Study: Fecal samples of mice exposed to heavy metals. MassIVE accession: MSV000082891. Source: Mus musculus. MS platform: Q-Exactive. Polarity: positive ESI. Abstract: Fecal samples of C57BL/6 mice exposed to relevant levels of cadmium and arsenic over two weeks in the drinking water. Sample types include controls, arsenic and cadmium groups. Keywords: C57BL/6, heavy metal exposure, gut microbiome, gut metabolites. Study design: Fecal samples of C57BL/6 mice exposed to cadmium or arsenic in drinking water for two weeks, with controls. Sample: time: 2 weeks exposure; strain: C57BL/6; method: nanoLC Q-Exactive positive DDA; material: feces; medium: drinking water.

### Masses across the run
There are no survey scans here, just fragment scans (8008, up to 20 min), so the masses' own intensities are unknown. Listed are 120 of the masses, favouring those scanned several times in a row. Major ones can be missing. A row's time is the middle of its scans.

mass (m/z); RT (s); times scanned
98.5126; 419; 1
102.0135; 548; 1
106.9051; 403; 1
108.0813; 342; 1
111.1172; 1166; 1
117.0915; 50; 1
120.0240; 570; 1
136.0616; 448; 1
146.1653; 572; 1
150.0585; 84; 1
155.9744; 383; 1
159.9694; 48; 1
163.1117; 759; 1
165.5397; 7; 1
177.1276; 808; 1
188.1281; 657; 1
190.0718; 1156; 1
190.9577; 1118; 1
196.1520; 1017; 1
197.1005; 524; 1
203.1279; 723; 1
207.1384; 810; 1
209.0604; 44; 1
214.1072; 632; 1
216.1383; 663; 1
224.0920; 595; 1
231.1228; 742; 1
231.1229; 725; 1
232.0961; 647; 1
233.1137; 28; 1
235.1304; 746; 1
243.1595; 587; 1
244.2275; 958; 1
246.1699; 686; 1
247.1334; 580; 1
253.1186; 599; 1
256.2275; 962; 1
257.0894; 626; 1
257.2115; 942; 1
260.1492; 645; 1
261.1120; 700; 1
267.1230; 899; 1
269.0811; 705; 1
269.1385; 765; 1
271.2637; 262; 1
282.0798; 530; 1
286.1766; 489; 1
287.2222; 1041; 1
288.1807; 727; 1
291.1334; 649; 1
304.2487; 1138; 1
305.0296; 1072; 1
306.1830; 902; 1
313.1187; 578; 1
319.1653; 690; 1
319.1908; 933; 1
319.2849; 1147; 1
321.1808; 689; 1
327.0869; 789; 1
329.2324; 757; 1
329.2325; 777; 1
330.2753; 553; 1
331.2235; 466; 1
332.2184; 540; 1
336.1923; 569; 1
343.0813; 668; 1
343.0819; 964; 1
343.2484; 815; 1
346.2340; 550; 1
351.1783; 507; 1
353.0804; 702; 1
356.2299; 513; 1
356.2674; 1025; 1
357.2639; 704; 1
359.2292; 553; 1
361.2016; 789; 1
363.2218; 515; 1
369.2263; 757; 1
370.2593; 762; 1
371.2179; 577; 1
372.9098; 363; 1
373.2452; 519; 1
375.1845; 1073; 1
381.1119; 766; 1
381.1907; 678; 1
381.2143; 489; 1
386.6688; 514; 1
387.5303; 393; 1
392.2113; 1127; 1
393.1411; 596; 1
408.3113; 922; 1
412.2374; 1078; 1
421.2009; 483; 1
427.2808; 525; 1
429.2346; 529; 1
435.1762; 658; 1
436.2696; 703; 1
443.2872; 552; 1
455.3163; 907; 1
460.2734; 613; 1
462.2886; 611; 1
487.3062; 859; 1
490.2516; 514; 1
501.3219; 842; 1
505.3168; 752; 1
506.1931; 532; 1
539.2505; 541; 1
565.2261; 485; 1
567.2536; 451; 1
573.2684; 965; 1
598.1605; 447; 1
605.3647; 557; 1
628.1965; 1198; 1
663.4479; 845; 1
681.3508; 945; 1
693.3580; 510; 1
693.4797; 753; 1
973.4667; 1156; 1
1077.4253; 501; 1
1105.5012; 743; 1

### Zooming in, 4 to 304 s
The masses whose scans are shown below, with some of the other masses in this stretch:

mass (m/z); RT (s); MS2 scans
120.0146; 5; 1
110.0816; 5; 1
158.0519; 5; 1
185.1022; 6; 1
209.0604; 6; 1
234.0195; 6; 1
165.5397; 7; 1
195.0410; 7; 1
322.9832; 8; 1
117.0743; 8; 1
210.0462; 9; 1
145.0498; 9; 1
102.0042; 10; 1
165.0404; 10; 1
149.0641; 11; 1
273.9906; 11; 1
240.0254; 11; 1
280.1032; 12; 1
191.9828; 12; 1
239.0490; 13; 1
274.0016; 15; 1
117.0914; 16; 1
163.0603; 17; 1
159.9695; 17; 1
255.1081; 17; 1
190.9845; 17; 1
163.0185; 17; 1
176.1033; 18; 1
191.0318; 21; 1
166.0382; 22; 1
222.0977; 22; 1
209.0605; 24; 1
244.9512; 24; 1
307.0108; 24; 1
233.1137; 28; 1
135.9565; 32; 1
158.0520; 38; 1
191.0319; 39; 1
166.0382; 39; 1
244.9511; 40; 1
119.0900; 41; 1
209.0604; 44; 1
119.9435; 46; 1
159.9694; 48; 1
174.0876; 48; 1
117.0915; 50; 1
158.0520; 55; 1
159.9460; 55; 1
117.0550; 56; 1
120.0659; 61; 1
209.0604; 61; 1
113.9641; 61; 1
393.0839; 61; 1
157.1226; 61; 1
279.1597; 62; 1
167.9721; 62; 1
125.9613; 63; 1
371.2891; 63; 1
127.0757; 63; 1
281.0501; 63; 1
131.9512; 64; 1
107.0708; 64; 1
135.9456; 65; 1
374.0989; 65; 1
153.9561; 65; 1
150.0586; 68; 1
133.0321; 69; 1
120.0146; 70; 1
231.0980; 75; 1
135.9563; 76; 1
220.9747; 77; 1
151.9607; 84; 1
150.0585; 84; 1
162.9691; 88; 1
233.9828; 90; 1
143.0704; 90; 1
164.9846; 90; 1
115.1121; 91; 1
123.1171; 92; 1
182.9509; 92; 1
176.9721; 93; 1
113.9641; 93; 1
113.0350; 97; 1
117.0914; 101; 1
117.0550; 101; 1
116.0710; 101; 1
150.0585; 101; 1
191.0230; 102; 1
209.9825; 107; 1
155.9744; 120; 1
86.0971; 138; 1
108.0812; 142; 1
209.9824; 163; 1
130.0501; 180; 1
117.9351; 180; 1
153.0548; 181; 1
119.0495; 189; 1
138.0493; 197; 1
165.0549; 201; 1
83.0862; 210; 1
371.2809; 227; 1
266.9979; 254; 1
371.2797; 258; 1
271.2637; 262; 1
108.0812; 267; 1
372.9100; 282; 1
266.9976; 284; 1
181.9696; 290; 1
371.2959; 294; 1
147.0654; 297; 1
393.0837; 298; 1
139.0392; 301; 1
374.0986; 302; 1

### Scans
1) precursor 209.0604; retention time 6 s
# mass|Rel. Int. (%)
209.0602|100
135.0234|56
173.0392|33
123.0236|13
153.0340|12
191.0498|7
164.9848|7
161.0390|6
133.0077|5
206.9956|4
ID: The ion is best explained as C14H9O2+.

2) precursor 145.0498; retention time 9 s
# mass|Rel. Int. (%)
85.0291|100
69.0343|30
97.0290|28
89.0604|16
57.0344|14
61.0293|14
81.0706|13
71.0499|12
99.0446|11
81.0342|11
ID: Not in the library, but it fragments like 1,6-anhydro-b-glucose (OC1C2COC(O2)C(O)C1O) offset by -18.0106 = -H2O. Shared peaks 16, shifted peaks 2. Ion formula C6H9O4+. The scaffold is a hypothesis.
Fragment ions:
- 99.0446 = C5H7O2+
- 97.0290 = C5H5O2+
- 89.0604 = C4H9O2+
- 85.0291 = C4H5O2+
- 81.0342 = C5H5O+
- 71.0499 = C4H7O+
- 69.0343 = C4H5O+
- 61.0293 = C2H5O2+
- 57.0344 = C3H5O+

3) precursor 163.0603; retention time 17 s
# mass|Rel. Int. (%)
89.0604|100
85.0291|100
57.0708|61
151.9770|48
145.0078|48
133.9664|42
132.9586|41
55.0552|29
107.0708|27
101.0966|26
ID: Ion formula C6H11O5+; adduct and structure open.
Fragment ions:
- 107.0708 = C4H11O3+
- 89.0604 = C4H9O2+
- 85.0291 = C4H5O2+
- 57.0708 = C4H9+
- 55.0552 = C4H7+

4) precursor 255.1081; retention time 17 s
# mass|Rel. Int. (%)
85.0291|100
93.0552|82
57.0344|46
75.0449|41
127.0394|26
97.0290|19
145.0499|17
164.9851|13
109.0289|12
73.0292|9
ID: C9H19O8+; most likely C9H18O8 as [M+H]+. No structure assigned.
Fragment ions:
- 145.0499 = C6H9O4+
- 127.0394 = C6H7O3+
- 109.0289 = C6H5O2+
- 97.0290 = C5H5O2+
- 93.0552 = C3H9O3+
- 85.0291 = C4H5O2+
- 75.0449 = C3H7O2+
- 73.0292 = C3H5O2+
- 57.0344 = C3H5O+
Ranked candidates for C9H18O8 [M+H]+:
- OCC(O)COC1OC(CO)C(O)C(O)C1O, p=30%
- 2-(alpha-galactosyl)glycerol, OCC(CO)OC1OC(CO)C(O)C(O)C1O, p=23%
- OCC(CO)OC1(O)COC(CO)C(O)C1O, p=5%
- not listed, p=42%

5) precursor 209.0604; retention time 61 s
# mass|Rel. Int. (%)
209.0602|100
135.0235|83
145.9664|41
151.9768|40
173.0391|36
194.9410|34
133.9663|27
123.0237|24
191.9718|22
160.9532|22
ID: Neutral losses: 2 H2O to 173.0391.

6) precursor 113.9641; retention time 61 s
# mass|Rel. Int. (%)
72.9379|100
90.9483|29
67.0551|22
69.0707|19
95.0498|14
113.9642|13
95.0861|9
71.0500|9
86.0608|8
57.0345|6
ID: Likely iron adduct ion: FeC2H4NO+.

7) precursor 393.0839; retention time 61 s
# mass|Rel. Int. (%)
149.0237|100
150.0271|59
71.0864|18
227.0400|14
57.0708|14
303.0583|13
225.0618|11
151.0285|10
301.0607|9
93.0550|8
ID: Low-mass fragments fit 93.0550 C3H9O3+, 71.0864 C5H11+, 57.0708 C4H9+.

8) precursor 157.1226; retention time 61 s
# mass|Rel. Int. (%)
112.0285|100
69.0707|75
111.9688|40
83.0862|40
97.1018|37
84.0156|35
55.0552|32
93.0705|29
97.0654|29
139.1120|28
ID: C9H17O2+; most likely C9H16O2 as [M+H]+. No structure assigned.
Fragment ions:
- 139.1120 = C9H15O+
- 97.1018 = C7H13+
- 97.0654 = C6H9O+
- 93.0705 = C7H9+
- 83.0862 = C6H11+
- 69.0707 = C5H9+
- 55.0552 = C4H7+
Ranked candidates for C9H16O2 [M+H]+:
- Hept-trans-2-en-1-yl acetate, CCCCC=CCOC(C)=O, p=6%
- hex-2-en-1-yl propanoate, CCCC=CCOC(=O)CC, p=5%
- Delta-nonalactone, CCCCC1CCCC(=O)O1, p=5%
- Allyl hexanoate, C=CCOC(=O)CCCCC, p=3%
- not listed, p=81%

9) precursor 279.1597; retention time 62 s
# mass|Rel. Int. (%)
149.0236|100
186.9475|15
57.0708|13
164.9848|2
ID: C16H23O4+; most likely C16H22O4 as [M+H]+. No structure assigned. Likely class: Benzene and substituted derivatives.
Fragment ions:
- 149.0236 = C8H5O3+
- 57.0708 = C4H9+

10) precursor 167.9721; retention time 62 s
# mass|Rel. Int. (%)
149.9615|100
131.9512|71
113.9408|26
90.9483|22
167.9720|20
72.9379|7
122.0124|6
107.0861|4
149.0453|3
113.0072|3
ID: Likely inorganic or metal-containing ion.

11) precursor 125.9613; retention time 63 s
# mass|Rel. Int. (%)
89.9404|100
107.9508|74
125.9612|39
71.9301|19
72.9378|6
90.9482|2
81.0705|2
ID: Likely inorganic or metal-containing ion.

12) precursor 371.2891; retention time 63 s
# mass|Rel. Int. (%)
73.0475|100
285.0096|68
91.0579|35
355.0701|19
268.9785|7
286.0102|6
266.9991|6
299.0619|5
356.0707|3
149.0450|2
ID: Likely siloxane background ion.

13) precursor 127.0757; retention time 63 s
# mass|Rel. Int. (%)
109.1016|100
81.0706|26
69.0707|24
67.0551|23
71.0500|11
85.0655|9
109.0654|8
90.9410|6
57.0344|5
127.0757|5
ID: C7H11O2+; most likely C7H10O2 as [M+H]+. No structure assigned. Much of the strong signal is not assigned to this ion.

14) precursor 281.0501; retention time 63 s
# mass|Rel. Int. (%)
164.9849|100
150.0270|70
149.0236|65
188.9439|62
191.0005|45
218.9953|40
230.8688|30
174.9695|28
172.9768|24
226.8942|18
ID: Unassigned.

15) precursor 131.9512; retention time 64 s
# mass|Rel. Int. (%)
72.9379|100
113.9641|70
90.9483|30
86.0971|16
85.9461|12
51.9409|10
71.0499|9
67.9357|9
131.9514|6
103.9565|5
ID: Likely iron adduct ion: FeC3H3NNa+.

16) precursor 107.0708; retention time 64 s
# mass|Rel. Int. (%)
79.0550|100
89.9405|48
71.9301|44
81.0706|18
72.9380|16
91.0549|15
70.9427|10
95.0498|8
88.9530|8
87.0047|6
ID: Best ion formula, uncertain: C4H11O3+. Another ion of the same compound would help confirm this. Much of the strong signal is not assigned to this ion.

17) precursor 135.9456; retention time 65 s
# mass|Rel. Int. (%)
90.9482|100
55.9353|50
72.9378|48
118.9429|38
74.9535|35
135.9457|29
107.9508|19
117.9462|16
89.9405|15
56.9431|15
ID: Likely inorganic or metal-containing ion.

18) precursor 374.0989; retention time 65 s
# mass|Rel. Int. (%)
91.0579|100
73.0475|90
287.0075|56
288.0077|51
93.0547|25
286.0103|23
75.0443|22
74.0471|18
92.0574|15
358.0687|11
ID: Low-mass fragments fit 93.0547 C3H9O3+, 75.0443 C3H7O2+.

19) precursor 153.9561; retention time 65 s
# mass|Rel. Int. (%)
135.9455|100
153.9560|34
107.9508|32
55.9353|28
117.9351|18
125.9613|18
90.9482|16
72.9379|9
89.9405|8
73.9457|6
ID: Likely inorganic or metal-containing ion.

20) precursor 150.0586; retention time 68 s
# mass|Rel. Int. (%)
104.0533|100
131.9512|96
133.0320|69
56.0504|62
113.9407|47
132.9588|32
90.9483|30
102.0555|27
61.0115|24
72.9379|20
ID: Tentatively Methionine, CSCCC(N)C(=O)O (C5H11NO2S, [M+H]+). Likely class: Carboxylic acids and derivatives.
Fragment ions:
- 133.0320 = C5H9O2S+
- 104.0533 = C4H10NS+
- 102.0555 = C4H8NO2+
- 61.0115 = C2H5S+
- 56.0504 = C3H6N+
Ranked candidates for C5H11NO2S [M+H]+:
- Methionine, CSCCC(N)C(=O)O, p=65%
- not listed, p=35%

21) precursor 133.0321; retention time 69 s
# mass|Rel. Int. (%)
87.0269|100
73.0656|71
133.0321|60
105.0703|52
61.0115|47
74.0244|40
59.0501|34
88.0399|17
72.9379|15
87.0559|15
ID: Appears at about the same time as scan 20, and together they fit one molecule, C5H11NO2S, as [M+H]+ there and [M+H-NH3]+ here. The ion is then C5H9O2S+.
Fragment ions:
- 133.0321 = C5H9O2S+ (precursor)
- 87.0269 = C4H7S+
- 73.0656 = C4H9O+
- 61.0115 = C2H5S+
- 59.0501 = C3H7O+

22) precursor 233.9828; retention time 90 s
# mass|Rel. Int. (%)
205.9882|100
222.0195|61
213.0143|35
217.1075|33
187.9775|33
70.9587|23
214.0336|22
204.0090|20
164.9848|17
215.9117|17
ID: Likely inorganic or metal-containing ion. A better scan would help confirm this.

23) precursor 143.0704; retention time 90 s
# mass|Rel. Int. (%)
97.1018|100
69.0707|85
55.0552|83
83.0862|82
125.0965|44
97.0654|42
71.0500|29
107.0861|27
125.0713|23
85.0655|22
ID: C7H11O3+; most likely C7H10O3 as [M+H]+. No structure assigned.
Fragment ions:
- 97.0654 = C6H9O+
- 85.0655 = C5H9O+
- 71.0500 = C4H7O+
- 69.0707 = C5H9+
- 55.0552 = C4H7+

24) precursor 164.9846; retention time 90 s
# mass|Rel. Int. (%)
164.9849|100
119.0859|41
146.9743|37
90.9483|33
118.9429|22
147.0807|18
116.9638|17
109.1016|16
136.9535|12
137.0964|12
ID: Neutral losses: H2O to 146.9743, C2H4 to 136.9535, C2H6O to 118.9429.

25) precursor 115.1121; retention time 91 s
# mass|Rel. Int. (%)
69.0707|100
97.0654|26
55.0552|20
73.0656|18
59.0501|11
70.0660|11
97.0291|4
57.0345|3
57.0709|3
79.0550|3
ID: Neutral losses: C3H6 to 73.0656, C2H6O to 69.0707, C4H8 to 59.0501. Low-mass fragments fit 73.0656 C4H9O+, 70.0660 C4H8N+, 69.0707 C5H9+, 59.0501 C3H7O+, 55.0552 C4H7+.

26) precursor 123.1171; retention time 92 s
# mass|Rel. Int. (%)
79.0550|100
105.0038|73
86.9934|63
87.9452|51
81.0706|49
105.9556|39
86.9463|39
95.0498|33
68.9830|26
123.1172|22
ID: Ion formula C9H15+; adduct and structure open. Another ion of the same compound would help confirm this. Much of the strong signal is not assigned to this ion.

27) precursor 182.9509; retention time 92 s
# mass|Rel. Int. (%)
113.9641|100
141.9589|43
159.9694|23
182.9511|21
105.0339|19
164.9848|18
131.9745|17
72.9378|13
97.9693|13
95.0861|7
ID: Likely iron adduct ion: FeC3H8O3Cl+.

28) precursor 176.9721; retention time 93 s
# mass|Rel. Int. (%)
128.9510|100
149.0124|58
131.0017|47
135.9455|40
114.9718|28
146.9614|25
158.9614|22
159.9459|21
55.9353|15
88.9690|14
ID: Likely inorganic or metal-containing ion.

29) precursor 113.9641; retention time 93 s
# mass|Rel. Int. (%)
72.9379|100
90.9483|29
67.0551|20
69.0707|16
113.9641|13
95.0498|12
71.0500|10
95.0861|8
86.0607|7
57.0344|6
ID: Likely iron adduct ion: FeC2H4NO+.

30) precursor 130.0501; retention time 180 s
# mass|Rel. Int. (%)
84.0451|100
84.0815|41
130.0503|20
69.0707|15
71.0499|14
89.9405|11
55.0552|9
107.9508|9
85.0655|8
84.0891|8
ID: C5H8NO3+; most likely C5H7NO3 as [M+H]+. No structure assigned.
Fragment ions:
- 130.0503 = C5H8NO3+ (precursor)
- 84.0451 = C4H6NO+
- 71.0499 = C4H7O+
- 55.0552 = C4H7+
Ranked candidates:
- glutamic acid, NC(CCC(=O)O)C(=O)O as [M+H-H2O]+, p=9%
- Pyroglutamic acid, O=C1CCC(C(=O)O)N1 as [M+H]+, p=7%
- 4-Oxoproline, O=C1CNC(C(=O)O)C1 as [M+H]+, p=3%
- not listed, p=81%

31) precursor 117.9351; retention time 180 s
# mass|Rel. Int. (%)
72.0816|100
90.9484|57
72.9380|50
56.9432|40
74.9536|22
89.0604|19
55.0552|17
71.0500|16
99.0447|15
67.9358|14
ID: No confident match or formula.

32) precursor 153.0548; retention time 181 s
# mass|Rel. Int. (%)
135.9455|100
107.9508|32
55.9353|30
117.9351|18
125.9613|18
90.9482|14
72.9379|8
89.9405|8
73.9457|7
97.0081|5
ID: Ion formula C8H9O3+; adduct and structure open. Another ion of the same compound would help confirm this. Much of the strong signal is not assigned to this ion.

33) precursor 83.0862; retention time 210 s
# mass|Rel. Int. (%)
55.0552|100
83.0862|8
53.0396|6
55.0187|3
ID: Ion formula C6H11+; adduct and structure open.
Fragment ions:
- 83.0862 = C6H11+ (precursor)
- 55.0552 = C4H7+
- 53.0396 = C4H5+

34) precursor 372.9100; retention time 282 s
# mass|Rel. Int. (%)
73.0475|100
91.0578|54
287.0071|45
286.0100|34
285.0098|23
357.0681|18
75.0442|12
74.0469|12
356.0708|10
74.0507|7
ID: Low-mass fragments fit 75.0442 C3H7O2+.

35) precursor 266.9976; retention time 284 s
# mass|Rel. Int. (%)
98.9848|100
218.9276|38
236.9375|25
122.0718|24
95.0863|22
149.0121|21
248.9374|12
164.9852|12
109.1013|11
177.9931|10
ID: No confident match or formula.

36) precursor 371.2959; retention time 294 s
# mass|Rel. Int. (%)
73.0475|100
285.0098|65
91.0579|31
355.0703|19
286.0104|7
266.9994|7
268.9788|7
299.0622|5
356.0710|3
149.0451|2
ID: Likely siloxane background ion.

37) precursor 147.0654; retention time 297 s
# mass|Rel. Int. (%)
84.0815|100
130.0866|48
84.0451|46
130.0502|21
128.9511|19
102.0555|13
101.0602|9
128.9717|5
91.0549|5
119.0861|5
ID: Low-mass fragments fit 102.0555 C4H8NO2+, 101.0602 C5H9O2+, 84.0815 C5H10N+, 84.0451 C4H6NO+. Possible markers: 84.0815 (lysine or pipecolate immonium), 84.0451 (glutamate or glutamine fragment).

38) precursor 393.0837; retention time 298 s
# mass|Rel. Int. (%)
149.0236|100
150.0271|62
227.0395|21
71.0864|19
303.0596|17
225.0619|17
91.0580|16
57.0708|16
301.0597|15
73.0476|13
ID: Low-mass fragments fit 71.0864 C5H11+, 57.0708 C4H9+.

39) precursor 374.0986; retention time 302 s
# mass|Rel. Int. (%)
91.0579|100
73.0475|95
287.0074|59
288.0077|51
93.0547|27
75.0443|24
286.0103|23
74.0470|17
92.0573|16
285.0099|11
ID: Low-mass fragments fit 93.0547 C3H9O3+, 75.0443 C3H7O2+.

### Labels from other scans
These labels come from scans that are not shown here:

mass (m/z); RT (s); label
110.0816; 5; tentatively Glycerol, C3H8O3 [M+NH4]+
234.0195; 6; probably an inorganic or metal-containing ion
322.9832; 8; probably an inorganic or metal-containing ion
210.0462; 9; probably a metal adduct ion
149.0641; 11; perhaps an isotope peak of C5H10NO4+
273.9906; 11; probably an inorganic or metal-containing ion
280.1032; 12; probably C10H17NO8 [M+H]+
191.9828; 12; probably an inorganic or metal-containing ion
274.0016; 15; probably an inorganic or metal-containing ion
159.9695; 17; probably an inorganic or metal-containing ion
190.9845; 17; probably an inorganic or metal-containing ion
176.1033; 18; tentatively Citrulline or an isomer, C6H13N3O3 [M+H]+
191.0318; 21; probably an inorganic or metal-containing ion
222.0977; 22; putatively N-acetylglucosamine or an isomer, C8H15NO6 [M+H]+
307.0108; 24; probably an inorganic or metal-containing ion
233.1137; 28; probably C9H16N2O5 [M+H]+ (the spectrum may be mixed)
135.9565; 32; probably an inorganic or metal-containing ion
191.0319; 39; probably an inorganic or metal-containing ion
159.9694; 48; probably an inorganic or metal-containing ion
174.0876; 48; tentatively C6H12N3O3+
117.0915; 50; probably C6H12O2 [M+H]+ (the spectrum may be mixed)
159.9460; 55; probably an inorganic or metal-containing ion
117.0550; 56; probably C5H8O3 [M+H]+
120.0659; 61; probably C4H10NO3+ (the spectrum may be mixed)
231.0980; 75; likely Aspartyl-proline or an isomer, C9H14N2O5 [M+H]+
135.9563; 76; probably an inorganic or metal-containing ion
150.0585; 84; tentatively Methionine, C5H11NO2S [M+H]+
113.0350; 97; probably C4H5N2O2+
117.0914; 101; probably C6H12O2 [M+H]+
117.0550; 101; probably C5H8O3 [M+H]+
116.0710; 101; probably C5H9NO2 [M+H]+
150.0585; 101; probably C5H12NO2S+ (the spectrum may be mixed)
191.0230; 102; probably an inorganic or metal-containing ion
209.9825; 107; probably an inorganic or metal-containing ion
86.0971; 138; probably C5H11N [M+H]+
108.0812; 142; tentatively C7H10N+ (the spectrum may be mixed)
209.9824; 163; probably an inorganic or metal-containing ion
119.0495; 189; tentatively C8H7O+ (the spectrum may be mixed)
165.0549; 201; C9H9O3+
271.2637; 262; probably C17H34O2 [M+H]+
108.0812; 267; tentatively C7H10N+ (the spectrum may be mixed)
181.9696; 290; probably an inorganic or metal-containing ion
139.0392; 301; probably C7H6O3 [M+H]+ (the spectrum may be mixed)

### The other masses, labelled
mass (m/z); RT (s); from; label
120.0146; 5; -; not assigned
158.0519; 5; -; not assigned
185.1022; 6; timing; probably [2M+H]+ of the molecule that gives 110.0816 (tentatively Glycerol)
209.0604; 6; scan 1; C14H9O2+
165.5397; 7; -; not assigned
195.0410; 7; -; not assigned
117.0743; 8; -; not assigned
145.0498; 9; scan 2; C6H9O4+
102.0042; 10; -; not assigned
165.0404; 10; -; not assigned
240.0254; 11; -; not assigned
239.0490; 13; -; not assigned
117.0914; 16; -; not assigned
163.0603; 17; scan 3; C6H11O5+
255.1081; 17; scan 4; probably C9H18O8 [M+H]+
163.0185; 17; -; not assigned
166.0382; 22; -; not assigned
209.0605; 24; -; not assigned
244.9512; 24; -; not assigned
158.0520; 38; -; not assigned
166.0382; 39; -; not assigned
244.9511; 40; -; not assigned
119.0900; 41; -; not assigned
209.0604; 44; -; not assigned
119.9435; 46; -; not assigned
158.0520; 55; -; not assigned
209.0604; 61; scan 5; not assigned
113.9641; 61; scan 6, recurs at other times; probably an iron adduct ion (perhaps background, or a peak's tail)
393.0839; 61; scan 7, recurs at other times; not assigned (perhaps background, or a peak's tail)
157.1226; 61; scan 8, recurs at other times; probably C9H16O2 [M+H]+ (perhaps background, or a peak's tail)
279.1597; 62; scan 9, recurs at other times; probably C16H22O4 [M+H]+ (perhaps background, or a peak's tail)
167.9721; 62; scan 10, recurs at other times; probably an inorganic or metal-containing ion (perhaps background, or a peak's tail)
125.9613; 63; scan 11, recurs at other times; probably an inorganic or metal-containing ion (perhaps background, or a peak's tail)
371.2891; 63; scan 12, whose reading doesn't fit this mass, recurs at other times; not assigned (perhaps background, or a peak's tail)
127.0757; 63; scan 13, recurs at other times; probably C7H10O2 [M+H]+ (the spectrum may be mixed) (perhaps background, or a peak's tail)
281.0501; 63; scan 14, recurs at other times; not assigned (perhaps background, or a peak's tail)
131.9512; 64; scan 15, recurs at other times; probably an iron adduct ion (perhaps background, or a peak's tail)
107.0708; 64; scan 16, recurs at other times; tentatively C4H11O3+ (the spectrum may be mixed) (perhaps background, or a peak's tail)
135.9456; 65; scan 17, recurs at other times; probably an inorganic or metal-containing ion (perhaps background, or a peak's tail)
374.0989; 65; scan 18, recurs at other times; not assigned (perhaps background, or a peak's tail)
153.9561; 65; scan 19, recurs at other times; probably an inorganic or metal-containing ion (perhaps background, or a peak's tail)
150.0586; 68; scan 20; tentatively Methionine, C5H11NO2S [M+H]+
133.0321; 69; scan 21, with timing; probably [M+H-NH3]+ of the molecule that gives 150.0586 (tentatively Methionine)
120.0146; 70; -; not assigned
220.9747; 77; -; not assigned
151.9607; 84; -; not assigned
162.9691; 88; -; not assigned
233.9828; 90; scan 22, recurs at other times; probably an inorganic or metal-containing ion (perhaps background, or a peak's tail)
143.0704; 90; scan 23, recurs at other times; probably C7H10O3 [M+H]+ (perhaps background, or a peak's tail)
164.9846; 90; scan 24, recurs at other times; not assigned (perhaps background, or a peak's tail)
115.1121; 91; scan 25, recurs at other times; not assigned (perhaps background, or a peak's tail)
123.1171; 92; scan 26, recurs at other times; probably C9H15+ (the spectrum may be mixed) (perhaps background, or a peak's tail)
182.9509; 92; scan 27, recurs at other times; probably an iron adduct ion (perhaps background, or a peak's tail)
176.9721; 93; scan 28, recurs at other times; probably an inorganic or metal-containing ion (perhaps background, or a peak's tail)
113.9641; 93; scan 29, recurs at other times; probably an iron adduct ion (perhaps background, or a peak's tail)
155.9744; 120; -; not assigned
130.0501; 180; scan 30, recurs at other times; probably C5H7NO3 [M+H]+ (perhaps background, or a peak's tail)
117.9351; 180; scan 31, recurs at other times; not assigned (perhaps background, or a peak's tail)
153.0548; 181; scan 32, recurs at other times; probably C8H9O3+ (the spectrum may be mixed) (perhaps background, or a peak's tail)
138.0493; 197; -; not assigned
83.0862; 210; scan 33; C6H11+
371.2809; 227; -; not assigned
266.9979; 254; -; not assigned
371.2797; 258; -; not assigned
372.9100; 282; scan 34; not assigned
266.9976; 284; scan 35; not assigned
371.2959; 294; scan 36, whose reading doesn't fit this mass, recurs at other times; not assigned (perhaps background, or a peak's tail)
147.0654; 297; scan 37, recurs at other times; not assigned (perhaps background, or a peak's tail)
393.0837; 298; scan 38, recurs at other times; not assigned (perhaps background, or a peak's tail)
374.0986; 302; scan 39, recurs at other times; not assigned (perhaps background, or a peak's tail)

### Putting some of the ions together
- At 5 s, 2 masses probably come from one molecule, tentatively Glycerol (C3H8O3): 110.0816 [M+NH4]+ and 185.1022 [2M+H]+.
- At 68 s, 2 masses probably come from one molecule, tentatively Methionine (C5H11NO2S): 150.0586 [M+H]+ and 133.0321 [M+H-NH3]+.